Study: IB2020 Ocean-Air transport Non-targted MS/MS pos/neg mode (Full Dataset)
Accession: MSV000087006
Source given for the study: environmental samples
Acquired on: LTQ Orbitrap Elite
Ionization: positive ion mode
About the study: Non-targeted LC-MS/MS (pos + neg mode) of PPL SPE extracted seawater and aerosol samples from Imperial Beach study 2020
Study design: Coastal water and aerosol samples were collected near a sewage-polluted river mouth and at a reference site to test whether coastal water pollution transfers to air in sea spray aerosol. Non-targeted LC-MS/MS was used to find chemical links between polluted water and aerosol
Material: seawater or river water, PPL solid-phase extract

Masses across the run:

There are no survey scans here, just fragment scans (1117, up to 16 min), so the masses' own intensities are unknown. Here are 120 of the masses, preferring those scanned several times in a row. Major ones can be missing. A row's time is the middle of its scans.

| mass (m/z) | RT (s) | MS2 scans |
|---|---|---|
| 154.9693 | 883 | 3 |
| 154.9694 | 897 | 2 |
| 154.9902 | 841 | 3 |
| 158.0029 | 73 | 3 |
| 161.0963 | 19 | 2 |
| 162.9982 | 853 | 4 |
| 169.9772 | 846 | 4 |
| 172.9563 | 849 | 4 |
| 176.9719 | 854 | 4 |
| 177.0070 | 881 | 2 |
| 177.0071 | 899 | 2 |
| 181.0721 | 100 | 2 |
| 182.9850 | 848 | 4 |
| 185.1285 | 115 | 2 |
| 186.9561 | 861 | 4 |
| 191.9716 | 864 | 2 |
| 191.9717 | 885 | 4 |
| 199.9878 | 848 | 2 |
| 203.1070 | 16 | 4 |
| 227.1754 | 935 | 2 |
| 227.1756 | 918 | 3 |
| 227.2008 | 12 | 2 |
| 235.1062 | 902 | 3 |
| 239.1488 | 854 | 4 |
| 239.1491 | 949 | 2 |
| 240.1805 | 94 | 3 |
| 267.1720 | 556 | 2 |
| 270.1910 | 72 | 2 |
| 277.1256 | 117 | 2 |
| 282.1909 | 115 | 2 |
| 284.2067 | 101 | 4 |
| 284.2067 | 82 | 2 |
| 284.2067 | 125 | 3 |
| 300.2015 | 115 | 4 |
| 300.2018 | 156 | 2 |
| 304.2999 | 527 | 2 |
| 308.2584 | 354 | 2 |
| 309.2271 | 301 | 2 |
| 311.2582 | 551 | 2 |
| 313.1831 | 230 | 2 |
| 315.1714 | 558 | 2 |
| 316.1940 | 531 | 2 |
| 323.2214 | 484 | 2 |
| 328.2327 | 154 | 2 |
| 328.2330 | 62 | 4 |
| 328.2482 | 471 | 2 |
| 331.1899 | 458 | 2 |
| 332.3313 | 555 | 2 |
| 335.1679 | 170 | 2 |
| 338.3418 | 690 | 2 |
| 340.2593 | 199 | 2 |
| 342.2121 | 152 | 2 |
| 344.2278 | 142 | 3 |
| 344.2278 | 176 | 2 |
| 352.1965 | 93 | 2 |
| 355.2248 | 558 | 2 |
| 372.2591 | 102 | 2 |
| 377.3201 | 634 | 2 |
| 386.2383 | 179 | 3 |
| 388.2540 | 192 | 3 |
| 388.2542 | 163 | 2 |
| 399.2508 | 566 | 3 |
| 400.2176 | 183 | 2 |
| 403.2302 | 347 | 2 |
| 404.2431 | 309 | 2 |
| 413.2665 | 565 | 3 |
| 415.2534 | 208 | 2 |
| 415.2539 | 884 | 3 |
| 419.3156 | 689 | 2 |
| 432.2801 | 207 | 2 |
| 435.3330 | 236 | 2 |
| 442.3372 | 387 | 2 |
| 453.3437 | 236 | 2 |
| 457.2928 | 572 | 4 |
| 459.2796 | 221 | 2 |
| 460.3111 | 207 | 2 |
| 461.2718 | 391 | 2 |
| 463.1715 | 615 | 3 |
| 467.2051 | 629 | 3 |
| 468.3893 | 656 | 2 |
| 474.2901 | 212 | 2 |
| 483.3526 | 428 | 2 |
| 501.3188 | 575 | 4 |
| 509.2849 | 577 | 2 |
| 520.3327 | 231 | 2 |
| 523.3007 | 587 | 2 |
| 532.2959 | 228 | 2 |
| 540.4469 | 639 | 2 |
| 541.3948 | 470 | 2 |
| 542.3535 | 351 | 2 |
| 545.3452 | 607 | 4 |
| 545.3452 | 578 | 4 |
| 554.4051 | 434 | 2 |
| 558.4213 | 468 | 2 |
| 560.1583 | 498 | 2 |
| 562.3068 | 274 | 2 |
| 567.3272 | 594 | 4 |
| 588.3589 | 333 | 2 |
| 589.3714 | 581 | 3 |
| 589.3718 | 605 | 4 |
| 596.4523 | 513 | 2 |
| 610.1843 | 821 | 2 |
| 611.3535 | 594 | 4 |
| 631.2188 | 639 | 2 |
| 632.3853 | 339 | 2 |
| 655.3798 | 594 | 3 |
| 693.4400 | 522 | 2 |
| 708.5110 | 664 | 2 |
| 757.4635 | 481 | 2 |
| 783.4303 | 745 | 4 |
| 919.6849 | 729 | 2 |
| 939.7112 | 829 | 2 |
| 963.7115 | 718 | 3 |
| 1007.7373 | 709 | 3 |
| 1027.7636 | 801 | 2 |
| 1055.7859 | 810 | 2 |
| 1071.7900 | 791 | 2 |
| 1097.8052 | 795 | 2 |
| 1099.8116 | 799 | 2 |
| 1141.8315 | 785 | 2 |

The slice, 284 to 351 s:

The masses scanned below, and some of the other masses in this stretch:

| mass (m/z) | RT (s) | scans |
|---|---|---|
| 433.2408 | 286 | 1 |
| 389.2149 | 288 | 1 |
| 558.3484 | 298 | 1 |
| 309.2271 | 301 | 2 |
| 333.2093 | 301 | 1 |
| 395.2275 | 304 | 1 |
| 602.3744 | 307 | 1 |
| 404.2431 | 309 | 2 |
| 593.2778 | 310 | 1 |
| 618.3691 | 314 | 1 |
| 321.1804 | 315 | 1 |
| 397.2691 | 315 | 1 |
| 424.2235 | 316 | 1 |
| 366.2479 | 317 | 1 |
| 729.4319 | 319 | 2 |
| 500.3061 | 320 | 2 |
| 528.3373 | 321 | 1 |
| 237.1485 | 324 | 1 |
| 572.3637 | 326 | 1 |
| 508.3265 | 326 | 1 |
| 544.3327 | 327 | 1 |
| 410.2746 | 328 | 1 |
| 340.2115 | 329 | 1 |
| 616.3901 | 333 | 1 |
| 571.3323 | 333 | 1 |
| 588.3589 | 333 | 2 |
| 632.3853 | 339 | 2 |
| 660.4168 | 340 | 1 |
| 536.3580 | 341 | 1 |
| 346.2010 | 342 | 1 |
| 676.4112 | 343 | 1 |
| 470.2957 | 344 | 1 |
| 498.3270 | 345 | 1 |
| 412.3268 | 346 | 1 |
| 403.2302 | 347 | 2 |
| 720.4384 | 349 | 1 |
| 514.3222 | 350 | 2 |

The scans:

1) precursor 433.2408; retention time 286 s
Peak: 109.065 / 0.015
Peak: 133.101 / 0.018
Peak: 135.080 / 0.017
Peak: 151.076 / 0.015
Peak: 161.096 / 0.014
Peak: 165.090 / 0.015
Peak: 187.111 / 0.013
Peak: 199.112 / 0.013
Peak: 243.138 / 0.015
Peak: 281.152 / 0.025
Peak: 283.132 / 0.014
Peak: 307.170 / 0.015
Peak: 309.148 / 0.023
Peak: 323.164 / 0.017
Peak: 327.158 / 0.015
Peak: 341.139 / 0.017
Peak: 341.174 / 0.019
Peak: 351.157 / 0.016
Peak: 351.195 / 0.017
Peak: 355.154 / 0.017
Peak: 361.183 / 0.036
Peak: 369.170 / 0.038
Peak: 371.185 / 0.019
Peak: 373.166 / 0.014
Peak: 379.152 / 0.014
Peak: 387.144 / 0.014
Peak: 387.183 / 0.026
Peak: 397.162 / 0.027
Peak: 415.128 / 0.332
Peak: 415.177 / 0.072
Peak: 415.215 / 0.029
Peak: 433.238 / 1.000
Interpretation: The ion is C19H38NaO9+. Another ion of the same compound would help confirm this.

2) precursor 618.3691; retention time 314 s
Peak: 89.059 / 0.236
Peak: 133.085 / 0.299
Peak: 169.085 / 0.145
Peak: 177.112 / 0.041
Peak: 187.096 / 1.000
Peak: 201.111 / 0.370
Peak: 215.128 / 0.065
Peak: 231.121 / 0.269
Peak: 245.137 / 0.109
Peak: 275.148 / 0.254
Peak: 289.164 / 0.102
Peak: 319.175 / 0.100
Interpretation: Likely formula C27H52O14 ([M+NH4]+, ion C27H56NO14+).
Assigned peaks: 89.059 = C4H9O2+; 133.085 = C6H13O3+; 169.085 = C9H13O3+; 187.096 = C9H15O4+; 201.111 = C10H17O4+; 215.128 = C11H19O4+; 231.121 = C11H19O5+; 245.137 = C12H21O5+; 275.148 = C13H23O6+; 289.164 = C14H25O6+; 319.175 = C15H27O7+

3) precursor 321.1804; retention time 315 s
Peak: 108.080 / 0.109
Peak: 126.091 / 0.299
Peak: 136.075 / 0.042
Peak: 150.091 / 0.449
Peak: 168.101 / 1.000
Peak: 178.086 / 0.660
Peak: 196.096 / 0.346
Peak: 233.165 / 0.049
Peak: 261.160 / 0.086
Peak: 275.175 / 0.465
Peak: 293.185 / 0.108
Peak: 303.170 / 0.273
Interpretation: The ion is C17H25N2O4+.
Assigned peaks: 108.080 = C7H10N+; 126.091 = C7H12NO+; 136.075 = C8H10NO+; 150.091 = C9H12NO+; 168.101 = C9H14NO2+; 178.086 = C10H12NO2+; 196.096 = C10H14NO3+; 275.175 = C16H23N2O2+ (loss of CH2O2); 293.185 = C16H25N2O3+ (loss of CO); 303.170 = C17H23N2O3+ (loss of H2O)

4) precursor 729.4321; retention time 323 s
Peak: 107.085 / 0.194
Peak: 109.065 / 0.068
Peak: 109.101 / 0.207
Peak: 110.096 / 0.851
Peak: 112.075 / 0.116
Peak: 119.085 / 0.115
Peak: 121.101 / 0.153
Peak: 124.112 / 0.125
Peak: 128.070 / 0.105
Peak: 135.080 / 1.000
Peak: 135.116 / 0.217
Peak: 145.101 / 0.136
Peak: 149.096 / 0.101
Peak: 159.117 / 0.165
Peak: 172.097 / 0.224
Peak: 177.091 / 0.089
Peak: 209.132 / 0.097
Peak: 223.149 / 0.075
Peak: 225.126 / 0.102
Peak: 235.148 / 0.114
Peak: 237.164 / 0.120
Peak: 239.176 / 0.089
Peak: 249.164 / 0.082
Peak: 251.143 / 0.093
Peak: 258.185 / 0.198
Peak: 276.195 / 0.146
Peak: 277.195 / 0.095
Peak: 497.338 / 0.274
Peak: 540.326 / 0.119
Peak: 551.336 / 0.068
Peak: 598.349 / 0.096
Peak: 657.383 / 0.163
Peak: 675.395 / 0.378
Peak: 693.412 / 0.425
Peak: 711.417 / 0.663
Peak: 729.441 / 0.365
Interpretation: Likely formula C40H60N2O10 ([M+H]+, ion C40H61N2O10+). A better scan would help confirm this.
Assigned peaks: 107.085 = C8H11+; 109.065 = C7H9O+; 109.101 = C8H13+; 110.096 = C7H12N+; 112.075 = C6H10NO+; 119.085 = C9H11+; 121.101 = C9H13+; 124.112 = C8H14N+; 128.070 = C6H10NO2+; 135.080 = C9H11O+; 135.116 = C10H15+; 145.101 = C11H13+; 149.096 = C10H13O+; 159.117 = C12H15+; 172.097 = C8H14NO3+; 177.091 = C11H13O2+; 209.132 = C16H17+; 225.126 = C16H17O+; 235.148 = C18H19+; 258.185 = C17H24NO+; 276.195 = C17H26NO2+; 540.326 = C29H48O9+•; 551.336 = C34H47O6+; 598.349 = C38H48NO5+; 657.383 = C37H55NO9+•; 675.395 = C37H57NO10+•; 711.417 = C40H59N2O9+ (loss of H2O)

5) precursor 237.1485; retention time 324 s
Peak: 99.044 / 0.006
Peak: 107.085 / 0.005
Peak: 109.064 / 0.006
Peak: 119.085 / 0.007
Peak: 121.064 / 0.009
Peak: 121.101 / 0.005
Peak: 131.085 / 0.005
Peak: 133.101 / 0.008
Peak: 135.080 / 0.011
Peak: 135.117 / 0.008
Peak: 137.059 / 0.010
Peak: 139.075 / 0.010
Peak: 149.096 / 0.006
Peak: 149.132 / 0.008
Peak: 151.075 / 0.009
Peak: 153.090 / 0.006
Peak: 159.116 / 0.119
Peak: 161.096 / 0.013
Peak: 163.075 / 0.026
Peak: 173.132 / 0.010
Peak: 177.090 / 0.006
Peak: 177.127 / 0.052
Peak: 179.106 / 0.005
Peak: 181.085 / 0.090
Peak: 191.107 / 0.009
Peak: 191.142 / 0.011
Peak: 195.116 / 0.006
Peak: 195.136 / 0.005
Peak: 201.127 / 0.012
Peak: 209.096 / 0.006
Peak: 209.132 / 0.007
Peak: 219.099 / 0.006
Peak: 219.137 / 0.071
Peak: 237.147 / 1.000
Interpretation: The ion is C14H21O3+.
Assigned peaks: 99.044 = C5H7O2+; 107.085 = C8H11+; 109.064 = C7H9O+; 119.085 = C9H11+; 121.064 = C8H9O+; 121.101 = C9H13+; 131.085 = C10H11+; 133.101 = C10H13+; 135.080 = C9H11O+; 135.117 = C10H15+; 137.059 = C8H9O2+; 139.075 = C8H11O2+ (loss of C6H10O); 149.096 = C10H13O+ (loss of C4H8O2); 149.132 = C11H17+ (loss of C3H4O3); 151.075 = C9H11O2+ (loss of C5H10O); 153.090 = C9H13O2+ (loss of C5H8O); 159.116 = C12H15+ (loss of C2H6O3); 161.096 = C11H13O+ (loss of C3H8O2); 163.075 = C10H11O2+ (loss of C4H10O); 173.132 = C13H17+ (loss of CH2O2 + H2O); 177.090 = C11H13O2+ (loss of C3H8O); 177.127 = C12H17O+ (loss of C2H4O2); 179.106 = C11H15O2+ (loss of C3H6O); 181.085 = C10H13O3+ (loss of C4H8); 191.107 = C12H15O2+ (loss of C2H6O); 191.142 = C13H19O+ (loss of CH2O2); 195.136 = C12H19O2+ (loss of C2H2O); 201.127 = C14H17O+ (loss of 2 H2O); 219.137 = C14H19O2+ (loss of H2O); 237.147 = precursor

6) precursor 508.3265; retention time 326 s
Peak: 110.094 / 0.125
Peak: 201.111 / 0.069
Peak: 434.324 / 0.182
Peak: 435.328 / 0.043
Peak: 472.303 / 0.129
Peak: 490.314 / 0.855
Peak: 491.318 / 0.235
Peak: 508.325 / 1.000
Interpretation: The ion is C28H46NO7+.
Assigned peaks: 201.111 = C10H17O4+; 434.324 = C26H44NO4+ (loss of C2H2O3); 472.303 = C28H42NO5+ (loss of 2 H2O); 490.314 = C28H44NO6+ (loss of H2O); 508.325 = precursor

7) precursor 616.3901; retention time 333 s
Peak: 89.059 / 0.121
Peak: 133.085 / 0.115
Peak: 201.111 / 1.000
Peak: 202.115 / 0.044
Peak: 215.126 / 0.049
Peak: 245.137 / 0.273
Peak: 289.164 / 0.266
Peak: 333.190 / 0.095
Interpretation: Likely formula C28H54O13 ([M+NH4]+, ion C28H58NO13+).
Assigned peaks: 89.059 = C4H9O2+; 133.085 = C6H13O3+; 201.111 = C10H17O4+; 215.126 = C11H19O4+; 245.137 = C12H21O5+; 289.164 = C14H25O6+; 333.190 = C16H29O7+

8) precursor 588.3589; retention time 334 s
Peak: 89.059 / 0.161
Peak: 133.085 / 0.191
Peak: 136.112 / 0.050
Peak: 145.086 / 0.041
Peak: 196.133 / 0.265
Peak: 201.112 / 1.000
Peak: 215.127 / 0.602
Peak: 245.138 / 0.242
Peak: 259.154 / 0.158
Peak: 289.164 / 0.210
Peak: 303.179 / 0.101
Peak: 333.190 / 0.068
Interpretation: The ion is C26H54NO13+.
Assigned peaks: 89.059 = C4H9O2+; 133.085 = C6H13O3+; 145.086 = C7H13O3+; 196.133 = C11H18NO2+; 201.112 = C10H17O4+; 215.127 = C11H19O4+; 245.138 = C12H21O5+; 259.154 = C13H23O5+; 289.164 = C14H25O6+; 303.179 = C15H27O6+

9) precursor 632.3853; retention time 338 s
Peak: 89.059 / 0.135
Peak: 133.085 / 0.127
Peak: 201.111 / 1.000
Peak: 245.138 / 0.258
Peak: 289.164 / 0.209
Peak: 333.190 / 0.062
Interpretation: Likely formula C28H54O14 ([M+NH4]+, ion C28H58NO14+).
Assigned peaks: 89.059 = C4H9O2+; 133.085 = C6H13O3+; 201.111 = C10H17O4+; 245.138 = C12H21O5+; 289.164 = C14H25O6+; 333.190 = C16H29O7+
Possible structures for C28H54O14 [M+NH4]+ (probability): O=C(CCCCCCC(=O)OCCOCCOCCOCCOCCO)OCCOCCOCCOCCOCCO (in silico), p=13%; O=C(O)CCCCCCC(=O)OCCOCCOCCOCCOCCOCCOCCOCCOCCOCCO (in silico), p=6%; none of these, p=81%

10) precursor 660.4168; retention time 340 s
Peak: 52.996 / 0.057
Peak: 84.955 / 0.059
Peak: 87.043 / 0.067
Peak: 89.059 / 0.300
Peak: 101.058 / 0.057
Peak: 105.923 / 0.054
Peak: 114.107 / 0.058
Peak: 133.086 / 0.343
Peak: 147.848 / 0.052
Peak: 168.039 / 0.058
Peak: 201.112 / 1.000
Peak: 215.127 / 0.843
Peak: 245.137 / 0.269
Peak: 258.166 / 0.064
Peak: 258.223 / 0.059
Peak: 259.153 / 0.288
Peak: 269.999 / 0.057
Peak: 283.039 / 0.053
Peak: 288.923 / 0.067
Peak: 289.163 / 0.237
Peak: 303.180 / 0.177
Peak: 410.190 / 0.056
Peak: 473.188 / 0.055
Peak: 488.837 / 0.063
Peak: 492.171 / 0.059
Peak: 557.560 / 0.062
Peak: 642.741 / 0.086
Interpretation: Likely formula C30H58O14 ([M+NH4]+, ion C30H62NO14+). A better scan would help confirm this.
Assigned peaks: 87.043 = C4H7O2+; 89.059 = C4H9O2+; 101.058 = C5H9O2+; 133.086 = C6H13O3+; 201.112 = C10H17O4+; 215.127 = C11H19O4+; 245.137 = C12H21O5+; 259.153 = C13H23O5+; 289.163 = C14H25O6+; 303.180 = C15H27O6+

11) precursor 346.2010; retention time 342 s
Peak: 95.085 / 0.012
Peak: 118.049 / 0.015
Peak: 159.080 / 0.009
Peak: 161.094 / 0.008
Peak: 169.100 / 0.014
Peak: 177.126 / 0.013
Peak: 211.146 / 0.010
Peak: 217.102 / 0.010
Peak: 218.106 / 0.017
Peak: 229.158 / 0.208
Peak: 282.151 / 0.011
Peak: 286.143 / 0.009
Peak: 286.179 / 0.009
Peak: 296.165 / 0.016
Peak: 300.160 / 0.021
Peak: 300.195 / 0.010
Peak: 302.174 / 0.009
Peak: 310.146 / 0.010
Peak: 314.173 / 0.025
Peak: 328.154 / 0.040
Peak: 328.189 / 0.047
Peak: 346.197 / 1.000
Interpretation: Mass differences fit H2O to 328.189, CH4O to 314.173. Formula candidates: C20H28NO4+ 0.95. The first would be C20H27NO4 as [M+H]+. Under C20H28NO4+: assigned ions: 328.189 C20H26NO3+, 314.173 C19H24NO3+, 302.174 C18H24NO3+, 300.195 C19H26NO2+, 286.179 C18H24NO2+, 286.143 C17H20NO3+, 229.158 C16H21O+, 211.146 C16H19+, 177.126 C12H17O+, 169.100 C13H13+, 159.080 C11H11O+, 118.049 C4H8NO3+, 95.085 C7H11+.

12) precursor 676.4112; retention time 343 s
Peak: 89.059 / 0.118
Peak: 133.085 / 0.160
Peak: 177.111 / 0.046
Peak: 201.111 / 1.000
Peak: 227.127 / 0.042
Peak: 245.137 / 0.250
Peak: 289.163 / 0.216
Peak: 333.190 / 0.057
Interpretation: Likely formula C30H58O15 ([M+NH4]+, ion C30H62NO15+).
Assigned peaks: 89.059 = C4H9O2+; 133.085 = C6H13O3+; 177.111 = C8H17O4+; 201.111 = C10H17O4+; 227.127 = C12H19O4+; 245.137 = C12H21O5+; 289.163 = C14H25O6+; 333.190 = C16H29O7+
Possible structures for C30H58O15 [M+NH4]+ (probability): O=C(O)CCCCCCC(=O)OCCOCCOCCOCCOCCOCCOCCOCCOCCOCCOCCO (in silico), p=7%; O=C(CCCCCCC(=O)OCCOCCOCCOCCOCCOCCO)OCCOCCOCCOCCOCCO (in silico), p=4%; none of these, p=89%

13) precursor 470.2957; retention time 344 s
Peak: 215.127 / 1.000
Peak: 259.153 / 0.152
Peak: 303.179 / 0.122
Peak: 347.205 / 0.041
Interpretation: Likely formula C21H40O10 ([M+NH4]+, ion C21H44NO10+).
Assigned peaks: 215.127 = C11H19O4+
Possible structures for C21H40O10 [M+NH4]+ (probability): O=C(O)CCCCCCCC(=O)OCCOCCOCCOCCOCCOCCO (in silico), p=21%; none of these, p=79%

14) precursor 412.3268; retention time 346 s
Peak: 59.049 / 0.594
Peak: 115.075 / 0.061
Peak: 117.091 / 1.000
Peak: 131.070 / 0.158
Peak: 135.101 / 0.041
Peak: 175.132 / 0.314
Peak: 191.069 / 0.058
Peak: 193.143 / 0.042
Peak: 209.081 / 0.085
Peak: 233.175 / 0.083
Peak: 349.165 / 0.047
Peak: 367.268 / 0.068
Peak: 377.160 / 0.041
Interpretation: Likely formula C20H42O7 ([M+NH4]+, ion C20H46NO7+). Class: Organooxygen compounds.
Assigned peaks: 59.049 = C3H7O+; 115.075 = C6H11O2+; 117.091 = C6H13O2+; 131.070 = C6H11O3+; 135.101 = C6H15O3+; 175.132 = C9H19O3+; 193.143 = C9H21O4+; 367.268 = C18H39O7+ (loss of C2H7N)
Possible structures for C20H42O7 [M+NH4]+ (probability): CCOC(C)COC(C)COC(C)COC(C)COC(C)COC(C)CO, p=34%; CCOCC(C)OCC(C)OCC(C)OCC(C)OCC(C)OCC(C)O, p=19%; none of these, p=47%

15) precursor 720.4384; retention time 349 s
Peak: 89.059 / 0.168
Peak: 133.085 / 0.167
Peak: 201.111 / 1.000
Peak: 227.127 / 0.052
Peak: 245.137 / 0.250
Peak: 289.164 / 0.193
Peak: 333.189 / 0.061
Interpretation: Likely formula C32H62O16 ([M+NH4]+, ion C32H66NO16+).
Assigned peaks: 89.059 = C4H9O2+; 133.085 = C6H13O3+; 201.111 = C10H17O4+; 227.127 = C12H19O4+; 245.137 = C12H21O5+; 289.164 = C14H25O6+; 333.189 = C16H29O7+
Possible structures for C32H62O16 [M+NH4]+ (probability): O=C(CCCCCCC(=O)OCCOCCOCCOCCOCCOCCO)OCCOCCOCCOCCOCCOCCO (in silico), p=8%; O=C(O)CCCCCCC(=O)OCCOCCOCCOCCOCCOCCOCCOCCOCCOCCOCCOCCO (in silico), p=8%; none of these, p=84%

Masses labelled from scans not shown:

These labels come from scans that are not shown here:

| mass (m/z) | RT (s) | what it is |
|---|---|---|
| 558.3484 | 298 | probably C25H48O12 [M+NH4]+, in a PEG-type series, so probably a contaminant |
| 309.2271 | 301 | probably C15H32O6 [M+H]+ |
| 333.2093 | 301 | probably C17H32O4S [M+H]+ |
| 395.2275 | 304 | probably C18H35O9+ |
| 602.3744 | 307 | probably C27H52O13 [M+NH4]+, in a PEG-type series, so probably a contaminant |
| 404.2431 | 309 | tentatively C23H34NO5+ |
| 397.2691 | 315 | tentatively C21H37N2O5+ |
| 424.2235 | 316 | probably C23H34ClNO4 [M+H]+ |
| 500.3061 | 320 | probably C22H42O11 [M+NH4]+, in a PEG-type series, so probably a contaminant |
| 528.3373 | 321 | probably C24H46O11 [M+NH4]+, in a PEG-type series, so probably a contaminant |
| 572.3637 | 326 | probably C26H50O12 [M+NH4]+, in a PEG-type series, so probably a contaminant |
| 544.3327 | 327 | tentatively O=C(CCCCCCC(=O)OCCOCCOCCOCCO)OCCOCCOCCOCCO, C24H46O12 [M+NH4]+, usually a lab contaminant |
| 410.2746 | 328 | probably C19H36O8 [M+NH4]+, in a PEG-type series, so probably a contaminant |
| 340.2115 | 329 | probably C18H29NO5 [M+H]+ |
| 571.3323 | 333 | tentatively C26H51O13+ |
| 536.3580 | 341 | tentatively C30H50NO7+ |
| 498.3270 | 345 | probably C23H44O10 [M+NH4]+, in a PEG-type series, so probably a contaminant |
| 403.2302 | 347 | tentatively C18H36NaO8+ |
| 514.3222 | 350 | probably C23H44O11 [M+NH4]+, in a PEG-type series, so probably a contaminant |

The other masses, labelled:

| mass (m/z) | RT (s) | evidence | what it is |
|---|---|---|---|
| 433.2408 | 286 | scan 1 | probably C19H38NaO9+ |
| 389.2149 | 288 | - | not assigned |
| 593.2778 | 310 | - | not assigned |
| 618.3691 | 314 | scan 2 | probably C27H52O14 [M+NH4]+ |
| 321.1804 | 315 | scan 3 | C17H25N2O4+ |
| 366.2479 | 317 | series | probably an ethoxylated polymer, in a series 44.026 Da apart in neutral mass |
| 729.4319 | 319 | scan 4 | probably C40H60N2O10 [M+H]+ |
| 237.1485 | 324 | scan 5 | C14H21O3+ |
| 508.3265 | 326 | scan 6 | C28H46NO7+ |
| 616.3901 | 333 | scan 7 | probably C28H54O13 [M+NH4]+, in a PEG-type series, so probably a contaminant |
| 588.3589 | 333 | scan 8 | C26H54NO13+, in a PEG-type series, so probably a contaminant |
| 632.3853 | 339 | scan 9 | probably C28H54O14 [M+NH4]+, in a PEG-type series, so probably a contaminant |
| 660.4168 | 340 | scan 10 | probably C30H58O14 [M+NH4]+, in a PEG-type series, so probably a contaminant |
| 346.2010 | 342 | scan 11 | not assigned |
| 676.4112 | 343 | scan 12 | probably C30H58O15 [M+NH4]+, in a PEG-type series, so probably a contaminant |
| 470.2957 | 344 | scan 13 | probably C21H40O10 [M+NH4]+, in a PEG-type series, so probably a contaminant |
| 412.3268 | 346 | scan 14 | probably C20H42O7 [M+NH4]+ |
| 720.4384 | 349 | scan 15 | probably C32H62O16 [M+NH4]+, in a PEG-type series, so probably a contaminant |